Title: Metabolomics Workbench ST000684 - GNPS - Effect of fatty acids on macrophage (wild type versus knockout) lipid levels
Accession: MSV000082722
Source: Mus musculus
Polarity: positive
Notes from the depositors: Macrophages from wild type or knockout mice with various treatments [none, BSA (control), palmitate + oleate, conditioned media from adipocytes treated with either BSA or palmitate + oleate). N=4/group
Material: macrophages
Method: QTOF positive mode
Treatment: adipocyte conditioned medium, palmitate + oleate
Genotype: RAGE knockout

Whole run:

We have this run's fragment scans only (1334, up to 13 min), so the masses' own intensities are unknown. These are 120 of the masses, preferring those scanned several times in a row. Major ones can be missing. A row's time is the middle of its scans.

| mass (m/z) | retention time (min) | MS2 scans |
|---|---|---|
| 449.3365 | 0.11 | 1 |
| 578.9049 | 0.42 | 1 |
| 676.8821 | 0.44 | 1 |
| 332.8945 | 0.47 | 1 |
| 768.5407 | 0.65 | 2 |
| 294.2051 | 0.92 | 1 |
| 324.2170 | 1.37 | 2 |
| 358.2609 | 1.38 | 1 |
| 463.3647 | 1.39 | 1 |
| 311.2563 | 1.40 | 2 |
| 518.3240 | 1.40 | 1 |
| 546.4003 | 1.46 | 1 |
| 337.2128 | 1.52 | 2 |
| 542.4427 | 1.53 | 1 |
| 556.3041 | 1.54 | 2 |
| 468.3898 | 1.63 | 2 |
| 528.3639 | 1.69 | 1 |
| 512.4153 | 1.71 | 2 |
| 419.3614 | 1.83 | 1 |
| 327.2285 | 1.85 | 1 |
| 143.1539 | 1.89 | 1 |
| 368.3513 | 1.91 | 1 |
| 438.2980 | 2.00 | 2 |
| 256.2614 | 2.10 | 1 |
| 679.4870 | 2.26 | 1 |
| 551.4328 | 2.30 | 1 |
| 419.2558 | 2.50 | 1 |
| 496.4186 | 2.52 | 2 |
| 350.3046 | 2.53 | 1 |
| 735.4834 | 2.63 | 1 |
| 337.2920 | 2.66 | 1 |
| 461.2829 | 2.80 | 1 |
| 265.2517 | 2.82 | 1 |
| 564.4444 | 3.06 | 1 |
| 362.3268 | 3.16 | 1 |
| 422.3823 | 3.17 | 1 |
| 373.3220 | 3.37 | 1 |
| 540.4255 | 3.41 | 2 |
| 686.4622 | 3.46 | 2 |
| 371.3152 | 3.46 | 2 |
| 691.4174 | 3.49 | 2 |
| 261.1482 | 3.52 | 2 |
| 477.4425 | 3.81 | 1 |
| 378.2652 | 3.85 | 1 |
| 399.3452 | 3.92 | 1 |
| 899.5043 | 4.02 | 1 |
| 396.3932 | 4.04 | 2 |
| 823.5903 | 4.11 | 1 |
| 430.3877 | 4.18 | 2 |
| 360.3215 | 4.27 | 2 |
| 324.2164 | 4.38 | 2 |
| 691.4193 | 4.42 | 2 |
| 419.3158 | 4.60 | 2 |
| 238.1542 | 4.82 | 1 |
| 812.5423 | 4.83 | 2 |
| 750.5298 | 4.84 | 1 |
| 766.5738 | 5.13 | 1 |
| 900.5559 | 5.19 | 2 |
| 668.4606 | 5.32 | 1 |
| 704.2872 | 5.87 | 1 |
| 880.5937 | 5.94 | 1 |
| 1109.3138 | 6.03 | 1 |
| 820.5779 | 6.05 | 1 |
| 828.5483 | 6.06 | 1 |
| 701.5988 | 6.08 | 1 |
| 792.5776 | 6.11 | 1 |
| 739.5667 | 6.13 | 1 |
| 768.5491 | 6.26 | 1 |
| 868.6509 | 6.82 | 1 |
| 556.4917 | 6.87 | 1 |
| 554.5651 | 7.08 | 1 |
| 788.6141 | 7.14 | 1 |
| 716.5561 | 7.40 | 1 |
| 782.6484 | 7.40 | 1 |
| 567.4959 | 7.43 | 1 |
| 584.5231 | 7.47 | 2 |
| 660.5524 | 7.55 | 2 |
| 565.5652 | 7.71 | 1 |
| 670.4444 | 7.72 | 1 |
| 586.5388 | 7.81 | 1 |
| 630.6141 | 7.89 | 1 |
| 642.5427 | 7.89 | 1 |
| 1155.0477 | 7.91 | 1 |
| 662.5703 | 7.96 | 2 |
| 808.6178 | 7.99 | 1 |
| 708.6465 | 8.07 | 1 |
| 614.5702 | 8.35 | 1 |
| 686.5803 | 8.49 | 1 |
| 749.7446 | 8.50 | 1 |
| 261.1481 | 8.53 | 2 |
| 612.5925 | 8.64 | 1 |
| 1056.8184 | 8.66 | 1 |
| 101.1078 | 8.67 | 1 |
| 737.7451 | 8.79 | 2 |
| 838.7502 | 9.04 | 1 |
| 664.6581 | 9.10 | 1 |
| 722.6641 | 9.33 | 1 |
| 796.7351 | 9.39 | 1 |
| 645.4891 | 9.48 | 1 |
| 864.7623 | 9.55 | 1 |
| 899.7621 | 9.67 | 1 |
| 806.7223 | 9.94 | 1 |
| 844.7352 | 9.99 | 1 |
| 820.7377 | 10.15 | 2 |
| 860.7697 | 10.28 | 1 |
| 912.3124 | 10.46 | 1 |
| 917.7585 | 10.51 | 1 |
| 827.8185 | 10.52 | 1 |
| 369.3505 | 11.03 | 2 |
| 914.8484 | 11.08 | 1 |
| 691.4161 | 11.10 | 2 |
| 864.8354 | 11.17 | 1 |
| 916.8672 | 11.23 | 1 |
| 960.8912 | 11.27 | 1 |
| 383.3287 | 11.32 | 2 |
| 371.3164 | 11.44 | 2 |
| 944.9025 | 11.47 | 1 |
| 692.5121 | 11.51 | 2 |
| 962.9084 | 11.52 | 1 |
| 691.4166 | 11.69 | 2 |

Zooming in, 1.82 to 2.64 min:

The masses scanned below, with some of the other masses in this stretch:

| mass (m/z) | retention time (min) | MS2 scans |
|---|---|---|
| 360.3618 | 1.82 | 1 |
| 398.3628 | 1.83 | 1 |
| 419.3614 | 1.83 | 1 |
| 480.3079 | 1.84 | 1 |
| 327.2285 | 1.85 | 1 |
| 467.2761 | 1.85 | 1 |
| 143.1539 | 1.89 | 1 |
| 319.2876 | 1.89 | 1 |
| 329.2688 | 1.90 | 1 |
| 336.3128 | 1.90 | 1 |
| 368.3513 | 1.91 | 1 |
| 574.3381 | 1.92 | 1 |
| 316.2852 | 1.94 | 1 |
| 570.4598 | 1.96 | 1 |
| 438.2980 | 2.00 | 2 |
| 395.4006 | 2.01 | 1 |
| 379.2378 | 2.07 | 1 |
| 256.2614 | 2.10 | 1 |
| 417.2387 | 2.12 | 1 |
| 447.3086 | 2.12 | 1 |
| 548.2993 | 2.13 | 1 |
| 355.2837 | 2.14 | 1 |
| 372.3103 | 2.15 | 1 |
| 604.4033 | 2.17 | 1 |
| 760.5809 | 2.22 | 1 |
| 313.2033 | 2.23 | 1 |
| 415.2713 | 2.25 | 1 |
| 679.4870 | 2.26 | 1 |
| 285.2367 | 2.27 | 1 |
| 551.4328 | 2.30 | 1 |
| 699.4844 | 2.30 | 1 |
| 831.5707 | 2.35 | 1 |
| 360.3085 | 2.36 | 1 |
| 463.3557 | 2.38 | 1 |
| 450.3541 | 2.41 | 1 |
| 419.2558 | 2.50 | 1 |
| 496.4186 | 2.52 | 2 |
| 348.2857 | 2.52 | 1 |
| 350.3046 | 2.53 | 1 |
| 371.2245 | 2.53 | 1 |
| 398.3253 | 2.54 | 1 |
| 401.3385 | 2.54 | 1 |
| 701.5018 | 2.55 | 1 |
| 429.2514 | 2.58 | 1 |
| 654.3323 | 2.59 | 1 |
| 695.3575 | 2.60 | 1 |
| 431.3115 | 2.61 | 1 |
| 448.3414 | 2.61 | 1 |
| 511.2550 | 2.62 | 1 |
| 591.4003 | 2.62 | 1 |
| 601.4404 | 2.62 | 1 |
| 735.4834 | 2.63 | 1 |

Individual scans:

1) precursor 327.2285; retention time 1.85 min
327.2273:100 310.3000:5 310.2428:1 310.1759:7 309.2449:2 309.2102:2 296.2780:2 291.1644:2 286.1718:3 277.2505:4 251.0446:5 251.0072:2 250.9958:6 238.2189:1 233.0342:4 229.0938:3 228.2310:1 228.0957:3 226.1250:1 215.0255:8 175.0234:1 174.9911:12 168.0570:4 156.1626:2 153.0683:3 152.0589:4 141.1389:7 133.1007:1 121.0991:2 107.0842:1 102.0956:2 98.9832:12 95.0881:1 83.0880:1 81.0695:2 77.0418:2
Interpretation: Ion formula probably C20H32NaO2+. Another ion of the same compound would help confirm this.

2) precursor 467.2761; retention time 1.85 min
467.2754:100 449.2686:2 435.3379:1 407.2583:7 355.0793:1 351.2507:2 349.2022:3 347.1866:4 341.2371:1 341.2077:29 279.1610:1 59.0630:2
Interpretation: Ion formula probably C27H40NaO5+. Another ion of the same compound would help confirm this. (p = 0.87).
Peak formulas, by exact mass:
347.1866 C20H27O5+
349.2022 C20H29O5+
407.2583 C27H35O3+
467.2754 C27H40NaO5+ precursor

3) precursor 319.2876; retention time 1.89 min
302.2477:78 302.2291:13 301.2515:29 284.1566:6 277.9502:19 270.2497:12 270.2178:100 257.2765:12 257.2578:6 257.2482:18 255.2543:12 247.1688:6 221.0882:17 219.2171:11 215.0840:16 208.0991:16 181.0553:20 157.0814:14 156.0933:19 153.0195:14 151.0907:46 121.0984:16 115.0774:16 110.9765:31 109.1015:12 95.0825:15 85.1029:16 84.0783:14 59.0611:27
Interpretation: By mass alone: 109.1015 C8H13+, 59.0611 C2H7N2+. Formula: undetermined. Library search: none.

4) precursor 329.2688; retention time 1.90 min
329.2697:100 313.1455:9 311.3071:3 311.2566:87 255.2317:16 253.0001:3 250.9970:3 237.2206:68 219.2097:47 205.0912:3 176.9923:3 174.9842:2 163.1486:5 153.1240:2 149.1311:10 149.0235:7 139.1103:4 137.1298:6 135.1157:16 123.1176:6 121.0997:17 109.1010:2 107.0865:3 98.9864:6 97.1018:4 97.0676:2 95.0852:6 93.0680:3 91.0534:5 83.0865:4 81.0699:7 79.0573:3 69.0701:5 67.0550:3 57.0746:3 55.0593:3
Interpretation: Ion C19H37O4+, likely [M+H]+ of C19H36O4; structure open. (p = 0.97).
Peak formulas, by exact mass:
69.0701 C5H9+
81.0699 C6H9+
91.0534 C7H7+
95.0852 C7H11+
97.1018 C7H13+
121.0997 C9H13+
123.1176 C9H15+
135.1157 C10H15+
139.1103 C9H15O+
149.1311 C11H17+
163.1486 C12H19+
219.2097 C16H27+
237.2206 C16H29O+ loss of C3H8O3
255.2317 C16H31O2+ loss of C3H6O2
311.2566 C19H35O3+ loss of H2O
329.2697 C19H37O4+ precursor

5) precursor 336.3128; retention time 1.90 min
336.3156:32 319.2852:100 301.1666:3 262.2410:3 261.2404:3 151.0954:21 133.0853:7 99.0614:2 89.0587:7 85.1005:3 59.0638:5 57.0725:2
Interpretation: [M+NH4]+ of C18H38O4; a weak lead is Triethylene Glycol Monododecyl Ether, CCCCCCCCCCCCOCCOCCOCCO or something close to it. (p = 0.65). Likely class: Organooxygen compounds.
Peak formulas, by exact mass:
151.0954 C6H15O4+
319.2852 C18H39O4+ loss of NH3

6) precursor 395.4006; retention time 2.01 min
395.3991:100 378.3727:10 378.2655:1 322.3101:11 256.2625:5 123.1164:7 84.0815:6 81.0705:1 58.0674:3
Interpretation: [M+H]+ of C25H50N2O; a weak lead is N-(2,2,6,6-tetramethylpiperidin-4-yl)hexadecanamide, CCCCCCCCCCCCCCCC(=O)NC1CC(C)(C)NC(C)(C)C1 or something close to it. (p = 0.68).
Peak formulas, by exact mass:
81.0705 C6H9+
84.0815 C5H10N+
123.1164 C9H15+
256.2625 C16H34NO+
322.3101 C21H40NO+ loss of C4H11N
378.3727 C25H48NO+ loss of NH3
395.3991 C25H51N2O+ precursor

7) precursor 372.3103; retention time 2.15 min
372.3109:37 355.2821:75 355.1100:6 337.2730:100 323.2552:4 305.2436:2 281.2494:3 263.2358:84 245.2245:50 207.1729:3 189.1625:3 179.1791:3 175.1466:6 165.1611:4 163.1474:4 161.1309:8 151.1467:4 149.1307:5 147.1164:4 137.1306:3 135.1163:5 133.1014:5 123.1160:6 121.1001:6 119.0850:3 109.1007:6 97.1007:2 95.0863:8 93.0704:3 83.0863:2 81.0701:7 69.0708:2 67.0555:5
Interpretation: The ion is C21H42NO4+. (p = 1.00). Likely class: Fatty Acyls.
Peak formulas, by exact mass:
81.0701 C6H9+
95.0863 C7H11+
109.1007 C8H13+
121.1001 C9H13+
123.1160 C9H15+
133.1014 C10H13+
135.1163 C10H15+
147.1164 C11H15+
151.1467 C11H19+
161.1309 C12H17+
163.1474 C12H19+
175.1466 C13H19+
245.2245 C18H29+
263.2358 C18H31O+
337.2730 C21H37O3+ loss of H2O + NH3
355.2821 C21H39O4+ loss of NH3
372.3109 C21H42NO4+ precursor

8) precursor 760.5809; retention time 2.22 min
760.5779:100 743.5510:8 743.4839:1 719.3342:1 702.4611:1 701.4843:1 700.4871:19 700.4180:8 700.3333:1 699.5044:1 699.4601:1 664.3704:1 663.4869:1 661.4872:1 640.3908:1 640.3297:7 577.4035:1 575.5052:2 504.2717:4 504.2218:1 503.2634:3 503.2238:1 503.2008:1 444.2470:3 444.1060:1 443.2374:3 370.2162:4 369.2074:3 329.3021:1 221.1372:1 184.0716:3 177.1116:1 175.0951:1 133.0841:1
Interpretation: Ion formula probably C42H83NO8P+.

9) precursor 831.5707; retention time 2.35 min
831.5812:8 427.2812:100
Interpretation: Tentatively the lipid MG 22:5 (C25H40O4, [2M+Na]+). Another ion of the same compound would help confirm this. (p = 0.74)

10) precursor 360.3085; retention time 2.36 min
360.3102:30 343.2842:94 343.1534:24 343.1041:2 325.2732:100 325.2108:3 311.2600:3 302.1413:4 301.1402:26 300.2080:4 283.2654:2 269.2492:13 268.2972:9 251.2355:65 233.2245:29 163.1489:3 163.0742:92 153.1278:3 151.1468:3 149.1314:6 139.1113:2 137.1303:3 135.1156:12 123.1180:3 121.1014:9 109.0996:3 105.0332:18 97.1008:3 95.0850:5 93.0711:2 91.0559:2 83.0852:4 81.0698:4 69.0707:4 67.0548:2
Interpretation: Ion C20H42NO4+, likely [M+NH4]+ of C20H38O4; structure open. (p = 0.97).
Peak formulas, by exact mass:
81.0698 C6H9+
95.0850 C7H11+
105.0332 C7H5O+
121.1014 C9H13+
135.1156 C10H15+
149.1314 C11H17+
233.2245 C17H29+
251.2355 C17H31O+
268.2972 C18H38N+ loss of C2H4O4
325.2732 C20H37O3+ loss of H2O + NH3
343.2842 C20H39O4+ loss of NH3
360.3102 C20H42NO4+ precursor

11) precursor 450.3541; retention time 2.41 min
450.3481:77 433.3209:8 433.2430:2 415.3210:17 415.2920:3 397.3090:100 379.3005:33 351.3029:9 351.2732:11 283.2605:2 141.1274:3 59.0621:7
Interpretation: Tentative formulas, best first: C27H48NO4+ 0.33. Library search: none.

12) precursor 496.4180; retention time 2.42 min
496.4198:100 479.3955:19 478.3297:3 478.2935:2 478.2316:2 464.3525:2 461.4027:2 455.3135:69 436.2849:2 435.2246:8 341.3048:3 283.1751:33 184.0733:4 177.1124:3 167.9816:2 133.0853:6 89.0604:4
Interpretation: The ion is C26H58NO7+. A better scan would help confirm this.

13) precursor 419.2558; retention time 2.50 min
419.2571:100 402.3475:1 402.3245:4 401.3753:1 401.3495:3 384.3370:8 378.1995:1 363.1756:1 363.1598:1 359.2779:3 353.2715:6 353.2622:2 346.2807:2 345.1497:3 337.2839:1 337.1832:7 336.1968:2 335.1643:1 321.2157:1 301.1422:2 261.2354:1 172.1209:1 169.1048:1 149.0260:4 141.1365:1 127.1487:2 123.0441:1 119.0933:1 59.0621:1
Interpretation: The ion is C23H40KO4+. Another ion of the same compound would help confirm this.

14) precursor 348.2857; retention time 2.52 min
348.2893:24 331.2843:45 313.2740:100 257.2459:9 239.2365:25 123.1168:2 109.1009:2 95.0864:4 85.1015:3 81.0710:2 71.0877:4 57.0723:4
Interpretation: Ion formula probably C20H39NNaO2+. Another ion of the same compound would help confirm this. (p = 0.70).
Peak formulas, by exact mass:
95.0864 C7H11+
239.2365 C16H31O+
257.2459 C16H33O2+ loss of C4H6NNa
348.2893 C20H39NNaO2+ precursor

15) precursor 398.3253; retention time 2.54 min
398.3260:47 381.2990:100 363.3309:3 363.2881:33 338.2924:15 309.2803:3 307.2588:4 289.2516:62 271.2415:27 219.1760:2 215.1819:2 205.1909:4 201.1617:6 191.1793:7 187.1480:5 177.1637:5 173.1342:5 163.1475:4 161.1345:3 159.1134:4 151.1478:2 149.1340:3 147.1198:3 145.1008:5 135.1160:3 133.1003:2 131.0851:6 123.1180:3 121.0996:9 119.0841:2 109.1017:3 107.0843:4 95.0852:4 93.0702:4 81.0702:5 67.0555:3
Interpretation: Ion C23H44NO4+, likely [M+NH4]+ of C23H40O4; structure open. (p = 0.97).
Peak formulas, by exact mass:
81.0702 C6H9+
95.0852 C7H11+
131.0851 C10H11+
145.1008 C11H13+
163.1475 C12H19+
177.1637 C13H21+
187.1480 C14H19+
191.1793 C14H23+
271.2415 C20H31+
289.2516 C20H33O+
363.2881 C23H39O3+ loss of H2O + NH3
381.2990 C23H41O4+ loss of NH3
398.3260 C23H44NO4+ precursor

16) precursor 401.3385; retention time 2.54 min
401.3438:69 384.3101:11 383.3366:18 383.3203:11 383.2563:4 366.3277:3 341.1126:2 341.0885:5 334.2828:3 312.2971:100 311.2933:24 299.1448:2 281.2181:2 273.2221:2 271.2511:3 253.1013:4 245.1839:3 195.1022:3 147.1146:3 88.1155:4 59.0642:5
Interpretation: The ion is C27H45O2+. A better scan would help confirm this.

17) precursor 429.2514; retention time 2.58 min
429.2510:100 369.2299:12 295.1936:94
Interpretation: Neutral losses: C2H4O2 to 369.2299. Tentative formulas, best first: C19H43O6P2+ 0.12. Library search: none.

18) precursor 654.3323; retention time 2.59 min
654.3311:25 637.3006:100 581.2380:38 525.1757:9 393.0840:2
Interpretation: Ion formula probably C33H54NO8P2+. (p = 0.51).
Candidates for C33H50O8P2 [M+NH4]+, with the chance of each:
CC(C)(C)c1ccc(OP2(=O)OCC3(CO2)COP(=O)(Oc2ccc(C(C)(C)C)cc2C(C)(C)C)OC3)c(C(C)(C)C)c1, p=0.38
not listed, p=0.62
Peak formulas, by exact mass:
525.1757 C25H35O8P2+
581.2380 C29H43O8P2+ loss of C4H11N
637.3006 C33H51O8P2+ loss of NH3
654.3311 C33H54NO8P2+ precursor

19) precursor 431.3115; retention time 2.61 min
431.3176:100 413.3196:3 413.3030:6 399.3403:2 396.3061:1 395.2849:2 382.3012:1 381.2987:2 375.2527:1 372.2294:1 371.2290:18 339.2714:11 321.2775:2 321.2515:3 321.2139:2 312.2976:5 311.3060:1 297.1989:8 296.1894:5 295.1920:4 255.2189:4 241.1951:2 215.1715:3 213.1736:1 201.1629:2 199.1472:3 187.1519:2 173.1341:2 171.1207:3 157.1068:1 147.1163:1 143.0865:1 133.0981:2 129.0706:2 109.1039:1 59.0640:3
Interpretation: Ion formula probably C27H43O4+. A better scan would help confirm this.

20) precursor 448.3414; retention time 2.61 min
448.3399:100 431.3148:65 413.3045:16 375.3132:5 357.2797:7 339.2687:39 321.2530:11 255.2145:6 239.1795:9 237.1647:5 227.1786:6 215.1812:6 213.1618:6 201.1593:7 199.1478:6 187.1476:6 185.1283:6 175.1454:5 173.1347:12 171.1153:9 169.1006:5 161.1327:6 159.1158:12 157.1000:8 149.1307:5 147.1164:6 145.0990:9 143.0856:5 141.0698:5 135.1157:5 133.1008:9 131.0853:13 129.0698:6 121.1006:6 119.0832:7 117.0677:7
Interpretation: Probably MG 24:6, C27H42O4, as [M+NH4]+. (p = 0.72).
Peak formulas, by exact mass:
121.1006 C9H13+
129.0698 C10H9+
131.0853 C10H11+
133.1008 C10H13+
135.1157 C10H15+
141.0698 C11H9+
143.0856 C11H11+
147.1164 C11H15+
157.1000 C12H13+
159.1158 C12H15+
161.1327 C12H17+
169.1006 C13H13+
171.1153 C13H15+
187.1476 C14H19+
199.1478 C15H19+
213.1618 C16H21+
227.1786 C17H23+
237.1647 C18H21+
239.1795 C18H23+
339.2687 C24H35O+
357.2797 C24H37O2+ loss of C3H9NO2
413.3045 C27H41O3+ loss of H2O + NH3
431.3148 C27H43O4+ loss of NH3
448.3399 C27H46NO4+ precursor

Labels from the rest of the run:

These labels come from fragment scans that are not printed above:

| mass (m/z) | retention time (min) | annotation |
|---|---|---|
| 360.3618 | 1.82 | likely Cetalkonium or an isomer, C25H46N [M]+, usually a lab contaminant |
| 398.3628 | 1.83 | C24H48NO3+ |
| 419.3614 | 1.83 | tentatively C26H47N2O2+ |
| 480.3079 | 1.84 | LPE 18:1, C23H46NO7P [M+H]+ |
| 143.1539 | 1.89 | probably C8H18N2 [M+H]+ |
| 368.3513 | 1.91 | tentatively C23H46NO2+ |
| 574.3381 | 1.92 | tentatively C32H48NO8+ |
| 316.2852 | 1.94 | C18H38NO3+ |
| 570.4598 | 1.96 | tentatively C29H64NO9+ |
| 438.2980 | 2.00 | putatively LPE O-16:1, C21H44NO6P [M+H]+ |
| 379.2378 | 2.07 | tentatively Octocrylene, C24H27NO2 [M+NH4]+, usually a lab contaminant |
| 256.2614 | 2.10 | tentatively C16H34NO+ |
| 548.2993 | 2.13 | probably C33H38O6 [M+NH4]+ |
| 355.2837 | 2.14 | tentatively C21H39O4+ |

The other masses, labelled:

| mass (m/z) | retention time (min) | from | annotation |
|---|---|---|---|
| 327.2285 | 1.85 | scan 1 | tentatively C20H32NaO2+ |
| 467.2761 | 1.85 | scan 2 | tentatively C27H40NaO5+ |
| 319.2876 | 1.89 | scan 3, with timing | probably [M+H]+ of the molecule that gives 336.3128 (tentatively Triethylene Glycol Monododecyl Ether or an isomer), usually a lab contaminant |
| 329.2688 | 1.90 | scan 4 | probably C19H36O4 [M+H]+ |
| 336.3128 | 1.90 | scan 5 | tentatively Triethylene Glycol Monododecyl Ether or an isomer, C18H38O4 [M+NH4]+, usually a lab contaminant |
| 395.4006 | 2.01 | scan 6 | tentatively N-(2,2,6,6-tetramethylpiperidin-4-yl)hexadecanamide or an isomer, C25H50N2O [M+H]+, usually a lab contaminant |
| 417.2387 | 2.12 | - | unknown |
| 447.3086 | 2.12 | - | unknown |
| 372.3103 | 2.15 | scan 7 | C21H42NO4+ |
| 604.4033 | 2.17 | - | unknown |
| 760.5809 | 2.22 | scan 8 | tentatively C42H83NO8P+ |
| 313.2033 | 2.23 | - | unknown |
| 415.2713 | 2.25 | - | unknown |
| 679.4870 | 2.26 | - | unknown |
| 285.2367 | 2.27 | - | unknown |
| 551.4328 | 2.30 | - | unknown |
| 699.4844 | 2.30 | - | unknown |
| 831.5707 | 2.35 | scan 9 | tentatively MG 22:5, C25H40O4 [2M+Na]+ |
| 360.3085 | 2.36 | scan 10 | probably C20H38O4 [M+NH4]+ |
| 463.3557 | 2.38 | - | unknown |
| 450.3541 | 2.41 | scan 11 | unknown |
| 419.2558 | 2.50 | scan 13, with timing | probably [M+K]+ of the molecule that gives 398.3253 (C23H40O4) |
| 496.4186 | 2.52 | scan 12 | probably C26H58NO7+ |
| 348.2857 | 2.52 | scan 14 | tentatively C20H39NNaO2+ |
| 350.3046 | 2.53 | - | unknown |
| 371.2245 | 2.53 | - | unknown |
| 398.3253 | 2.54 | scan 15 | probably C23H40O4 [M+NH4]+ |
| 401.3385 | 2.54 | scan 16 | probably C27H45O2+ |
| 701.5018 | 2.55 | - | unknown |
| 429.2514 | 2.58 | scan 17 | unknown |
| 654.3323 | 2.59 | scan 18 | tentatively C33H54NO8P2+ |
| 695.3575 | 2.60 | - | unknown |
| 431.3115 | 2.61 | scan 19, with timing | probably [M+H]+ of the molecule that gives 448.3414 (likely MG 24:6) |
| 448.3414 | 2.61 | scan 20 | likely MG 24:6, C27H42O4 [M+NH4]+ |
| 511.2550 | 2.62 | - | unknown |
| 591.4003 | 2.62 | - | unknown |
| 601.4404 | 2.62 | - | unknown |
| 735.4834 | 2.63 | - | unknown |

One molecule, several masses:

- At 1.90 min, 2 masses probably come from one molecule, tentatively Triethylene Glycol Monododecyl Ether or an isomer (C18H38O4), usually a lab contaminant: 336.3128 [M+NH4]+ and 319.2876 [M+H]+.
- At 2.54 min, 2 masses probably come from one molecule, C23H40O4: 398.3253 [M+NH4]+ and 419.2558 [M+K]+.
- At 2.61 min, 2 masses probably come from one molecule, likely MG 24:6 (C27H42O4): 448.3414 [M+NH4]+ and 431.3115 [M+H]+.